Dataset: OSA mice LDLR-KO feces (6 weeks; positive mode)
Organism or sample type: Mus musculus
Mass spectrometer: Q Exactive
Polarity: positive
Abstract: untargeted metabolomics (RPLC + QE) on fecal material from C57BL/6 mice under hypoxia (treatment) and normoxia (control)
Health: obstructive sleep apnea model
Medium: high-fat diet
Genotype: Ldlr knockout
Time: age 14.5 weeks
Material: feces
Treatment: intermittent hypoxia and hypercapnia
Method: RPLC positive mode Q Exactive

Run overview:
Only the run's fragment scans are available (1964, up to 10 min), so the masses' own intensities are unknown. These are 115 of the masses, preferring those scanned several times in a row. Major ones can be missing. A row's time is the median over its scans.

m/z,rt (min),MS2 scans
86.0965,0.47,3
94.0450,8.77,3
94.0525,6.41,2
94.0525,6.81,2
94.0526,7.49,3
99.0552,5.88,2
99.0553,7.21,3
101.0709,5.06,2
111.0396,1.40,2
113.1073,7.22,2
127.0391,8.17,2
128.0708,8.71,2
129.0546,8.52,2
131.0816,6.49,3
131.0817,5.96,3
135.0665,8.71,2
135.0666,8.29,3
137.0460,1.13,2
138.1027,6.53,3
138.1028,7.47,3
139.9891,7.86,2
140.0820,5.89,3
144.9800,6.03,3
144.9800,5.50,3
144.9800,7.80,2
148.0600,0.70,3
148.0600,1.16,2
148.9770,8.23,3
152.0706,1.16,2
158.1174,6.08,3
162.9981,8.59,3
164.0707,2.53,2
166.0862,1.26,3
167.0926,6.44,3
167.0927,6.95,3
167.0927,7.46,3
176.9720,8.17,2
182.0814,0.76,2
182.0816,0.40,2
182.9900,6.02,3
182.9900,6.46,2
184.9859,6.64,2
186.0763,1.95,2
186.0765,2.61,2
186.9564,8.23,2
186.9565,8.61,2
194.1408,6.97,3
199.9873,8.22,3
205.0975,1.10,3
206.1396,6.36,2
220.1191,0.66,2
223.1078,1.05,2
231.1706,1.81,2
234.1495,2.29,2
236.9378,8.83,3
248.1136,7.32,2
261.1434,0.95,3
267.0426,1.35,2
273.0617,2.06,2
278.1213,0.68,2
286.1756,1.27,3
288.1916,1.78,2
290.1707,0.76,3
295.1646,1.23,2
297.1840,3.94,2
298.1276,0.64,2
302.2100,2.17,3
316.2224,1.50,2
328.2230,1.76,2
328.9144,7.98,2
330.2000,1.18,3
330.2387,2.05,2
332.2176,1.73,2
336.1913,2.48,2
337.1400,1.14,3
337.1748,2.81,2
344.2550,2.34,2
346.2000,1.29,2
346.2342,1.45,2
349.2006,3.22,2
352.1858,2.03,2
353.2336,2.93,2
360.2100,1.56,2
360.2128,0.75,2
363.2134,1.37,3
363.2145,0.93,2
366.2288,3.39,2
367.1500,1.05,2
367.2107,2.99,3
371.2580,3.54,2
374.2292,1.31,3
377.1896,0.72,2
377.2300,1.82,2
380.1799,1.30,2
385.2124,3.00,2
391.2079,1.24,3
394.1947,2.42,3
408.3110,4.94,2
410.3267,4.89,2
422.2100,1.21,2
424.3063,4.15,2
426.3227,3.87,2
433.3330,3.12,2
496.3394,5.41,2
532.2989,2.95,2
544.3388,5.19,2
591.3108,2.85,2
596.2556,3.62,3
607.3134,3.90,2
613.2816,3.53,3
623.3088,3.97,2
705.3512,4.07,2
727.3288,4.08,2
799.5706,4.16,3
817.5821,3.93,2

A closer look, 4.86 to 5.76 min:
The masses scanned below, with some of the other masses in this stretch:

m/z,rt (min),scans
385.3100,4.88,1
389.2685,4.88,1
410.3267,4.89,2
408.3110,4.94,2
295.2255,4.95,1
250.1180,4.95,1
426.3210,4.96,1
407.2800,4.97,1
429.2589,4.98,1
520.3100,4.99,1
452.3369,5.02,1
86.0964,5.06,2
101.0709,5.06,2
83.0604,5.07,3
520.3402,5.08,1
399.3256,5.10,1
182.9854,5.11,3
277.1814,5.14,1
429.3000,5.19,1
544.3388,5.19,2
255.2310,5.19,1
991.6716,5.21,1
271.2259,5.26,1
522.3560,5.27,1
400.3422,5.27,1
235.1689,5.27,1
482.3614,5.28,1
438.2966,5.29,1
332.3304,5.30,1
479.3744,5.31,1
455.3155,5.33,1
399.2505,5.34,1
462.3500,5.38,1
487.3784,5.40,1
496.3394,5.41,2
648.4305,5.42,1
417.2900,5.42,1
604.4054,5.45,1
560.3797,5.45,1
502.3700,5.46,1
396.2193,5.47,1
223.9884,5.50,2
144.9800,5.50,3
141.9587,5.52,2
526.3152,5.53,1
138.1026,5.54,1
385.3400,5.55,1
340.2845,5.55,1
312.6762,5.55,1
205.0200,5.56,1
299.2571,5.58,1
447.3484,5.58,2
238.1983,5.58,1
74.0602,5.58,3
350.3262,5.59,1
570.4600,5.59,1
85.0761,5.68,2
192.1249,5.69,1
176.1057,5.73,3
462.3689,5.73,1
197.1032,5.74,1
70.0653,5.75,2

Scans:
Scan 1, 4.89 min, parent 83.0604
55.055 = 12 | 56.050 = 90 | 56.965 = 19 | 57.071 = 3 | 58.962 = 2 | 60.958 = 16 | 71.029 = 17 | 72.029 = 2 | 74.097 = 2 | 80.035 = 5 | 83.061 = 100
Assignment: Neutral losses: HCN to 56.050. Tentatively Fomepizole, Cc1cn[nH]c1 (C4H6N2, [M+H]+). Likely class: Azoles.
Possible structures for C4H6N2 [M+H]+ (probability):
Fomepizole, Cc1cn[nH]c1 (67%)
4-methylimidazole, Cc1cnc[nH]1 (7%)
something else (26%)

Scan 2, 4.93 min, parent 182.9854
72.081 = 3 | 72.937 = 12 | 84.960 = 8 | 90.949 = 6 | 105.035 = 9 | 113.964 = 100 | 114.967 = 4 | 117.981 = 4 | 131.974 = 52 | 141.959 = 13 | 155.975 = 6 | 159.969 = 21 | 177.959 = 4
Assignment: Likely inorganic or metal-containing ion.

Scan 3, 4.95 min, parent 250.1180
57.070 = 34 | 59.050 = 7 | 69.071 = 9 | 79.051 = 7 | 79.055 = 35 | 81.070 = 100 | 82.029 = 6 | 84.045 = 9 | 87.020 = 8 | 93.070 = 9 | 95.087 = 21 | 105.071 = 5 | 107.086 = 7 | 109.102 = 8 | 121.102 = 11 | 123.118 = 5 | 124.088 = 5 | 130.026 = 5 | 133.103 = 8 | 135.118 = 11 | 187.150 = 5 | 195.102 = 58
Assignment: Small ions: 121.102 C9H13+, 95.087 C7H11+, 81.070 C6H9+, 79.055 C6H7+, 57.070 C4H9+. Tentative formulas, best first: C12H16N3O3+ 0.62. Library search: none.

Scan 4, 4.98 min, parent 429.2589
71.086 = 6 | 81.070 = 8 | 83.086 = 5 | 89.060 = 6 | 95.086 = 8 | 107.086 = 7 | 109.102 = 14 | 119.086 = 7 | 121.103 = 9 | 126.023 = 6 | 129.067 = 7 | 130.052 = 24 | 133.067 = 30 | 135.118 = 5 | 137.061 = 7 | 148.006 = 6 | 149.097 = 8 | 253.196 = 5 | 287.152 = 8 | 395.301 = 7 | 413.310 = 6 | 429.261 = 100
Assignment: Ion C24H38NaO5+, likely [M+Na]+ of C24H38O5; structure open. Likely class: Steroids and steroid derivatives. This ion alone may not settle the call.

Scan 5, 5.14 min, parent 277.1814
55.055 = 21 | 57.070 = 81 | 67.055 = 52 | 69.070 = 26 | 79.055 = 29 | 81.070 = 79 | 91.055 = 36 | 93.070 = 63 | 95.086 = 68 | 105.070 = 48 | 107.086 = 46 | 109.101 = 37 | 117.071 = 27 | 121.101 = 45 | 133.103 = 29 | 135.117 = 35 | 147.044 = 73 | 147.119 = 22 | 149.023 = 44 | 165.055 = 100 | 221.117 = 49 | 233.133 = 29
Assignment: Neutral losses: C4H8 to 221.117. Tentatively 3,5-Di-tert-butyl-4-hydroxycinnamic acid, (E)-, CC(C)(C)c1cc(C=CC(=O)O)cc(C(C)(C)C)c1O (C17H24O3, [M+H]+).
Possible structures for C17H24O3 [M+H]+ (probability):
3,5-Di-tert-butyl-4-hydroxycinnamic acid, (E)-, CC(C)(C)c1cc(C=CC(=O)O)cc(C(C)(C)C)c1O (59%)
3-(3,5-ditert-butyl-2-hydroxyphenyl)prop-2-enoic acid, CC(C)(C)c1cc(C=CC(=O)O)c(O)c(C(C)(C)C)c1 (4%)
6,8-ditert-butyl-2-hydroxy-2,3-dihydrochromen-4-one, CC(C)(C)c1cc2c(c(C(C)(C)C)c1)OC(O)CC2=O (3%)
something else (34%)

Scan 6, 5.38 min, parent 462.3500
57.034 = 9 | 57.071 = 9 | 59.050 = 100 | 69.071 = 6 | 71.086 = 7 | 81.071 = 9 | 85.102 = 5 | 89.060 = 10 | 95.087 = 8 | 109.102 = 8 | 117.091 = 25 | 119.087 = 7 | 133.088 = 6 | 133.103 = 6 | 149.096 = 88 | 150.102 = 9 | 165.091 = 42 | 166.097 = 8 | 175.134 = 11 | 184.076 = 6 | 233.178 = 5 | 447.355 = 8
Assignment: Small ions: 89.060 C4H9O2+, 81.071 C6H9+, 59.050 C3H7O+, 57.071 C4H9+, 57.034 C3H5O+. No formula scored well. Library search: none.

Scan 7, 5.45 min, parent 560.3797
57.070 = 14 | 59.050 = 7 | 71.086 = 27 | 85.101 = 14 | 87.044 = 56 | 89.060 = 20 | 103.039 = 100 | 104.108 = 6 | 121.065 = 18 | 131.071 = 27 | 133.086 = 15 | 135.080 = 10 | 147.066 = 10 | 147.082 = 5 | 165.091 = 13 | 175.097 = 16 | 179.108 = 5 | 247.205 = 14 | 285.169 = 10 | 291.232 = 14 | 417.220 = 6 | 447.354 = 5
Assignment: [M+NH4]+ of C29H50O9; a weak lead is CCCCCCCCCc1ccc(OCCOCCOCCOCCOCCOCCOCC(=O)O)cc1 or something close to it.
Possible structures for C29H50O9 [M+NH4]+ (probability):
CCCCCCCCCc1ccc(OCCOCCOCCOCCOCCOCCOCC(=O)O)cc1 (36%)
CCC(C)CCC(CC)c1ccc(OCCOCCOCCOCCOCCOCCOCC(=O)O)cc1 (8%)
something else (56%)

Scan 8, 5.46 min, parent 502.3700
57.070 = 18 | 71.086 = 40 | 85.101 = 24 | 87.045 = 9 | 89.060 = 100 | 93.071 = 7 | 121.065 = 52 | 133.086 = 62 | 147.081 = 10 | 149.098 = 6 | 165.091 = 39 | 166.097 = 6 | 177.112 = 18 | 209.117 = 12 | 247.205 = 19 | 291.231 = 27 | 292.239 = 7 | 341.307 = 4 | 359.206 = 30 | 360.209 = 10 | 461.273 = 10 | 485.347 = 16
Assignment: Neutral losses: NH3 to 485.347. Ion C27H52NO7+, likely [M+NH4]+ of C27H48O7; structure open. Likely class: Benzene and substituted derivatives.
Possible structures for C27H48O7 [M+NH4]+ (probability):
CCCCCCC(C)(C)c1ccc(OCCOCCOCCOCCOCCOCCO)cc1 (21%)
CCCCCCCCCc1ccc(OCCOCCOCCOCCOCCOCCO)cc1 (14%)
something else (65%)

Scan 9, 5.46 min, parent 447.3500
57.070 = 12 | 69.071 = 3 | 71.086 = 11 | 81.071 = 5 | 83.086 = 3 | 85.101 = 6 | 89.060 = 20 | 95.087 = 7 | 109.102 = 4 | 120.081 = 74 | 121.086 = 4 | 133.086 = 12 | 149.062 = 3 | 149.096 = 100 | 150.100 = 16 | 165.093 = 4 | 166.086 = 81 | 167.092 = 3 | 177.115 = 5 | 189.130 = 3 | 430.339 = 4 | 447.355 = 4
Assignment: Small ions: 120.081 C8H10N+, 95.087 C7H11+, 89.060 C4H9O2+, 71.086 C5H11+, 57.070 C4H9+. Often a marker: 120.081 (phenylalanine immonium), 89.060 (polyethylene glycol unit); isomers are possible. No formula scored well. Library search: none.

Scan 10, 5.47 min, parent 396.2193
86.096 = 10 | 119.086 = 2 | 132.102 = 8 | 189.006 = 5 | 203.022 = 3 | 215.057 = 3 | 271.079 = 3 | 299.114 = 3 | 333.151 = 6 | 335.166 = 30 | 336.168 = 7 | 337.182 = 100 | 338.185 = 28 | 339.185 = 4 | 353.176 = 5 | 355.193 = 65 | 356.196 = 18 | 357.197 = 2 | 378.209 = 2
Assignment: Small ions: 86.096 C5H12N+. Tentative formulas, best first: C24H30NO4+ 0.54; C21H34NO4S+ 0.31. The first would be C24H29NO4 as [M+H]+. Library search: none.

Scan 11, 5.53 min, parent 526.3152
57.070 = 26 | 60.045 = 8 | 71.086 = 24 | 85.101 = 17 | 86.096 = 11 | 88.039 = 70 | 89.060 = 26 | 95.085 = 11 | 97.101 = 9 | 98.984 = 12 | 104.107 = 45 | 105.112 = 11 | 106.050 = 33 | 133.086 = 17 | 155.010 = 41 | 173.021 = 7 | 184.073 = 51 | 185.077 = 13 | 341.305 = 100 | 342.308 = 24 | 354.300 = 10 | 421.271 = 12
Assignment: A weak lead: LPS 18:0, C24H48NO9P, [M+H]+.

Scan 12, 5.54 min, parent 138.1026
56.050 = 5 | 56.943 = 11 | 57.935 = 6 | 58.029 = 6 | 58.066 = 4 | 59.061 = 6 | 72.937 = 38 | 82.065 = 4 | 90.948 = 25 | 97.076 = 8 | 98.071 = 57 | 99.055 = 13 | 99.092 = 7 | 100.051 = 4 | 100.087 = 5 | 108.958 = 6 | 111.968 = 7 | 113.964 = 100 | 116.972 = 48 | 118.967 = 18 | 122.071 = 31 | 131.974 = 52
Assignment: Ion formula C7H12N3+; adduct and structure open. Much of the strong signal is not assigned to this ion.

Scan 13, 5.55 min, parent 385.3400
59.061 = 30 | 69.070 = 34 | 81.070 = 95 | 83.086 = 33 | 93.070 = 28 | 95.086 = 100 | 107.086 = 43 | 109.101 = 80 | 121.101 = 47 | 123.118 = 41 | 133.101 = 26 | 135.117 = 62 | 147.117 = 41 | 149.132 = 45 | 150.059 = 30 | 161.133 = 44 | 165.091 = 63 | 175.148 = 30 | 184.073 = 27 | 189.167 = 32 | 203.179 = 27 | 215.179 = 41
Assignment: Small ions: 135.117 C10H15+, 121.101 C9H13+, 109.101 C8H13+, 95.086 C7H11+, 81.070 C6H9+. Tentative formulas, best first: C22H45N2O3+ 0.10. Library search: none.

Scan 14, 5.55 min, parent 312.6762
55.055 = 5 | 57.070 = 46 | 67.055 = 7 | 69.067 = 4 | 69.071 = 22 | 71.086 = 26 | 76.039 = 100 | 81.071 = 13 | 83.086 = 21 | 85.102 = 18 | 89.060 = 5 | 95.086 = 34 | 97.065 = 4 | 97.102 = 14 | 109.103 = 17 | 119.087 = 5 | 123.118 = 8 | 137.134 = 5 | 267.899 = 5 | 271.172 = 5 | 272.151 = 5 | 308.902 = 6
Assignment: Small ions: 95.086 C7H11+, 76.039 C2H6NO2+, 71.086 C5H11+, 69.071 C5H9+, 57.070 C4H9+. No formula scored well. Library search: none.

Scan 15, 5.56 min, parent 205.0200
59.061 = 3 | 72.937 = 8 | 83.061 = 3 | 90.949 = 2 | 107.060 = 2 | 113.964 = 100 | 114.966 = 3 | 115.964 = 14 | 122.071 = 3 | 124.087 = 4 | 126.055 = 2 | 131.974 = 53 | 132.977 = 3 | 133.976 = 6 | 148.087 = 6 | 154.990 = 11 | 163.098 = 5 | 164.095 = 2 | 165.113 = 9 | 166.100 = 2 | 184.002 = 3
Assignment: Likely inorganic or metal-containing ion.

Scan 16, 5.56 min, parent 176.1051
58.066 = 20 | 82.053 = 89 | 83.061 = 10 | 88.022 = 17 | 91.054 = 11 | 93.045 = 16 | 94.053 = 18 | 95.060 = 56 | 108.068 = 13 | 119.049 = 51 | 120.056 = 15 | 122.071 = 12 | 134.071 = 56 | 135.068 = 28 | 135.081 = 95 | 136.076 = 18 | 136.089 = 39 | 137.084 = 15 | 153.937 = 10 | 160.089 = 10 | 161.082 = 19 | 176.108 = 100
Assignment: Small ions: 91.054 C7H7+, 83.061 C4H7N2+, 58.066 C3H8N+. No formula scored well. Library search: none.

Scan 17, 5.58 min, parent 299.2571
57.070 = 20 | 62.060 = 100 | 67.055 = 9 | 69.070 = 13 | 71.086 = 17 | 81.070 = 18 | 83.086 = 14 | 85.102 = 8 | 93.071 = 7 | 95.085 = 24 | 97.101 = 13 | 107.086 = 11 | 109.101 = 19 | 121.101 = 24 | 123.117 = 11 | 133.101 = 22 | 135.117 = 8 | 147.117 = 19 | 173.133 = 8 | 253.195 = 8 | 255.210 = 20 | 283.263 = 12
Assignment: Ion formula C18H35O3+; adduct and structure open.
Possible structures for C18H34O3 [M+H]+ (probability):
FA 18:1+1O, CCCCCCCCC1OC1CCCCCCCC(=O)O (15%)
something else (85%)

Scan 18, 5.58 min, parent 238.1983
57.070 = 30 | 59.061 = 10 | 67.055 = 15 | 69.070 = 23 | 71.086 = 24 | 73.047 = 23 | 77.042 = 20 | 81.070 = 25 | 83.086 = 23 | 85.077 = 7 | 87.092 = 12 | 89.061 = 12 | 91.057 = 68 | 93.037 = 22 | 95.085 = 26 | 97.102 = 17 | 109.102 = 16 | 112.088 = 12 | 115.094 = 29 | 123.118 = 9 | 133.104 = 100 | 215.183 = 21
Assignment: No formula scored well. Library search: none.

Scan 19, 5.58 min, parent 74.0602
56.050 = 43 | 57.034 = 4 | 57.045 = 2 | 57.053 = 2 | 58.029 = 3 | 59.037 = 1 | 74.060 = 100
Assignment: Neutral losses: H2O to 56.050. Ion C3H8NO+, likely [M+H]+ of C3H7NO; structure open.
Possible structures for C3H7NO [M+H]+ (probability):
Aminoacetone, CC(=O)CN (42%)
Acetone oxime, CC(C)=NO (6%)
N-Methylacetamide, CNC(C)=O (3%)
3-Aminopropanal, NCCC=O (3%)
something else (46%)

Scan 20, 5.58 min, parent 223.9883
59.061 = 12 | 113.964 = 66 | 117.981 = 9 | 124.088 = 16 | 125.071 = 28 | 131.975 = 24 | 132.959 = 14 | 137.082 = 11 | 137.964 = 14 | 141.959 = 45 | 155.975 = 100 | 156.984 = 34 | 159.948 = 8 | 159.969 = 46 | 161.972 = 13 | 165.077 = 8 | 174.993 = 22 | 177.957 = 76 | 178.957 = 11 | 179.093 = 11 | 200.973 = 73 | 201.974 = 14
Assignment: Likely inorganic or metal-containing ion.

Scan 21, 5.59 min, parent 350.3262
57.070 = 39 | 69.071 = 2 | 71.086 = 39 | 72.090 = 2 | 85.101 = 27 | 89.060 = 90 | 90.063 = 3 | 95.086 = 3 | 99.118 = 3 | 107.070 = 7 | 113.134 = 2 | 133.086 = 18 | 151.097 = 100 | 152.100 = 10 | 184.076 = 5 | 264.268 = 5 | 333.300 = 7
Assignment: [M+NH4]+ of C19H40O4; a weak lead is 2-[2-(2-tridecoxyethoxy)ethoxy]ethanol, CCCCCCCCCCCCCOCCOCCOCCO or something close to it. Likely class: Organooxygen compounds.

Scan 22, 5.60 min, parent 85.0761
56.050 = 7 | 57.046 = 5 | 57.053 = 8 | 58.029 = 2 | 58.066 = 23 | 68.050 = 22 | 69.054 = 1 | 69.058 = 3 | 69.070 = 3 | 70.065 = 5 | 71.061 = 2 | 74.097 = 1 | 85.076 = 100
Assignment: Neutral losses: NH3 to 68.050, HCN to 58.066, C2H4 to 57.046. Ion C4H9N2+, likely [M+H]+ of C4H8N2; structure open.

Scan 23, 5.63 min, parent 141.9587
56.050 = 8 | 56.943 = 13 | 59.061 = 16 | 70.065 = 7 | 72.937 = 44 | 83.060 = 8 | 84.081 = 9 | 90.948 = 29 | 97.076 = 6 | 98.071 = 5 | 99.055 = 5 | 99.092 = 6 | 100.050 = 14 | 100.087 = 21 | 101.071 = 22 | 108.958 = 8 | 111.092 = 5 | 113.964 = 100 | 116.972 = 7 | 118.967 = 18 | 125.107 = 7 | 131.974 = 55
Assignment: Likely inorganic or metal-containing ion. A better scan would help confirm this.

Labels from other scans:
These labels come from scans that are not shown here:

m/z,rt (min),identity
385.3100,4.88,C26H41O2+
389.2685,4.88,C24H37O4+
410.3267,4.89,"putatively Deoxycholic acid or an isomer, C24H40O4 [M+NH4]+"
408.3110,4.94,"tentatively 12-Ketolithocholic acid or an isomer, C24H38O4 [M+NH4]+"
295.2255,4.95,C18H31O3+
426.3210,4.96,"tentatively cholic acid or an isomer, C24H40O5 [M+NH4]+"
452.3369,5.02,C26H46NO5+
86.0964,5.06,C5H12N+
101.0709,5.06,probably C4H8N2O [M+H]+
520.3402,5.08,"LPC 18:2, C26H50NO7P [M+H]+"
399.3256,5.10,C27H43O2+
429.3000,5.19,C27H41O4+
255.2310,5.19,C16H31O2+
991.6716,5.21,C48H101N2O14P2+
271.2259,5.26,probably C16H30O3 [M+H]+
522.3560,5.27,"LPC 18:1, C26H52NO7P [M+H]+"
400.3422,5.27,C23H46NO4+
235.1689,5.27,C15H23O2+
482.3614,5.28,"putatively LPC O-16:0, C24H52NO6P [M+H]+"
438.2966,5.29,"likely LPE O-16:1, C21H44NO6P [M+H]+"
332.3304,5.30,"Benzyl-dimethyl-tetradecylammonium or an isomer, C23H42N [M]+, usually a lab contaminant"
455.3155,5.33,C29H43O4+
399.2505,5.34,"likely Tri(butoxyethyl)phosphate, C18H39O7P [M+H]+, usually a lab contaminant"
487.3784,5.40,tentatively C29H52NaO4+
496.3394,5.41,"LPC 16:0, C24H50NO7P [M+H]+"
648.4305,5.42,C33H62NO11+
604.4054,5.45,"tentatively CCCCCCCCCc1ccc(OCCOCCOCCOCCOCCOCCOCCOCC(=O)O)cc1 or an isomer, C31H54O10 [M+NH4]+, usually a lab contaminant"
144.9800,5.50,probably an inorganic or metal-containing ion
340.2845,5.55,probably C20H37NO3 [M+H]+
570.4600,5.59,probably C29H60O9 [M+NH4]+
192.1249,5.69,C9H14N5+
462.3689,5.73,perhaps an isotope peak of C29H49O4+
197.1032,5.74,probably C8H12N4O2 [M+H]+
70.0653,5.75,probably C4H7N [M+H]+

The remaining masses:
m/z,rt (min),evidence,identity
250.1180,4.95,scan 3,unlabelled
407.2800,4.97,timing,probably [M+H]+ of the molecule that gives 429.2589 (C24H38O5)
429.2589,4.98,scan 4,probably C24H38O5 [M+Na]+
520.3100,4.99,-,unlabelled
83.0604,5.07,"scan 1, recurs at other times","tentatively Fomepizole, C4H6N2 [M+H]+ (perhaps background, or a peak's tail)"
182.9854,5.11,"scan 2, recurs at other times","probably an inorganic or metal-containing ion (perhaps background, or a peak's tail)"
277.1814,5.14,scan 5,"tentatively 3,5-Di-tert-butyl-4-hydroxycinnamic acid, (E)-, C17H24O3 [M+H]+, usually a lab contaminant"
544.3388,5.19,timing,probably [M+Na]+ of the molecule that gives 522.3560 (LPC 18:1)
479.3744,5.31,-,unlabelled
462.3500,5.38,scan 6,unlabelled
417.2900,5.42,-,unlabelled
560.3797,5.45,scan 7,"tentatively CCCCCCCCCc1ccc(OCCOCCOCCOCCOCCOCCOCC(=O)O)cc1 or an isomer, C29H50O9 [M+NH4]+, usually a lab contaminant"
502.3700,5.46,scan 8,probably C27H48O7 [M+NH4]+
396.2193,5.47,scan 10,unlabelled
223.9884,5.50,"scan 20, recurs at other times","probably an inorganic or metal-containing ion (perhaps background, or a peak's tail)"
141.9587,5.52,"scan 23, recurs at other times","probably an inorganic or metal-containing ion (perhaps background, or a peak's tail)"
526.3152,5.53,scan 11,"tentatively LPS 18:0, C24H48NO9P [M+H]+"
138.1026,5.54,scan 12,probably C7H12N3+ (the spectrum may be mixed)
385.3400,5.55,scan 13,unlabelled
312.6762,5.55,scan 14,unlabelled
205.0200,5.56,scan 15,probably an inorganic or metal-containing ion
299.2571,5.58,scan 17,C18H35O3+
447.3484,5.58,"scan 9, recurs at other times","unlabelled (perhaps background, or a peak's tail)"
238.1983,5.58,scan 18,unlabelled
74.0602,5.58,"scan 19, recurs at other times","probably C3H7NO [M+H]+ (perhaps background, or a peak's tail)"
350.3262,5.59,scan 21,"tentatively 2-[2-(2-tridecoxyethoxy)ethoxy]ethanol or an isomer, C19H40O4 [M+NH4]+, usually a lab contaminant"
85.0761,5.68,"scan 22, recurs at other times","probably C4H8N2 [M+H]+ (perhaps background, or a peak's tail)"
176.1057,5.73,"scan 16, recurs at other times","unlabelled (perhaps background, or a peak's tail)"

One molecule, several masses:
- At 4.98 min, 2 masses probably come from one molecule, C24H38O5: 429.2589 [M+Na]+ and 407.2800 [M+H]+.
- At 5.27 min, 2 masses probably come from one molecule, LPC 18:1 (C26H52NO7P): 522.3560 [M+H]+ and 544.3388 [M+Na]+.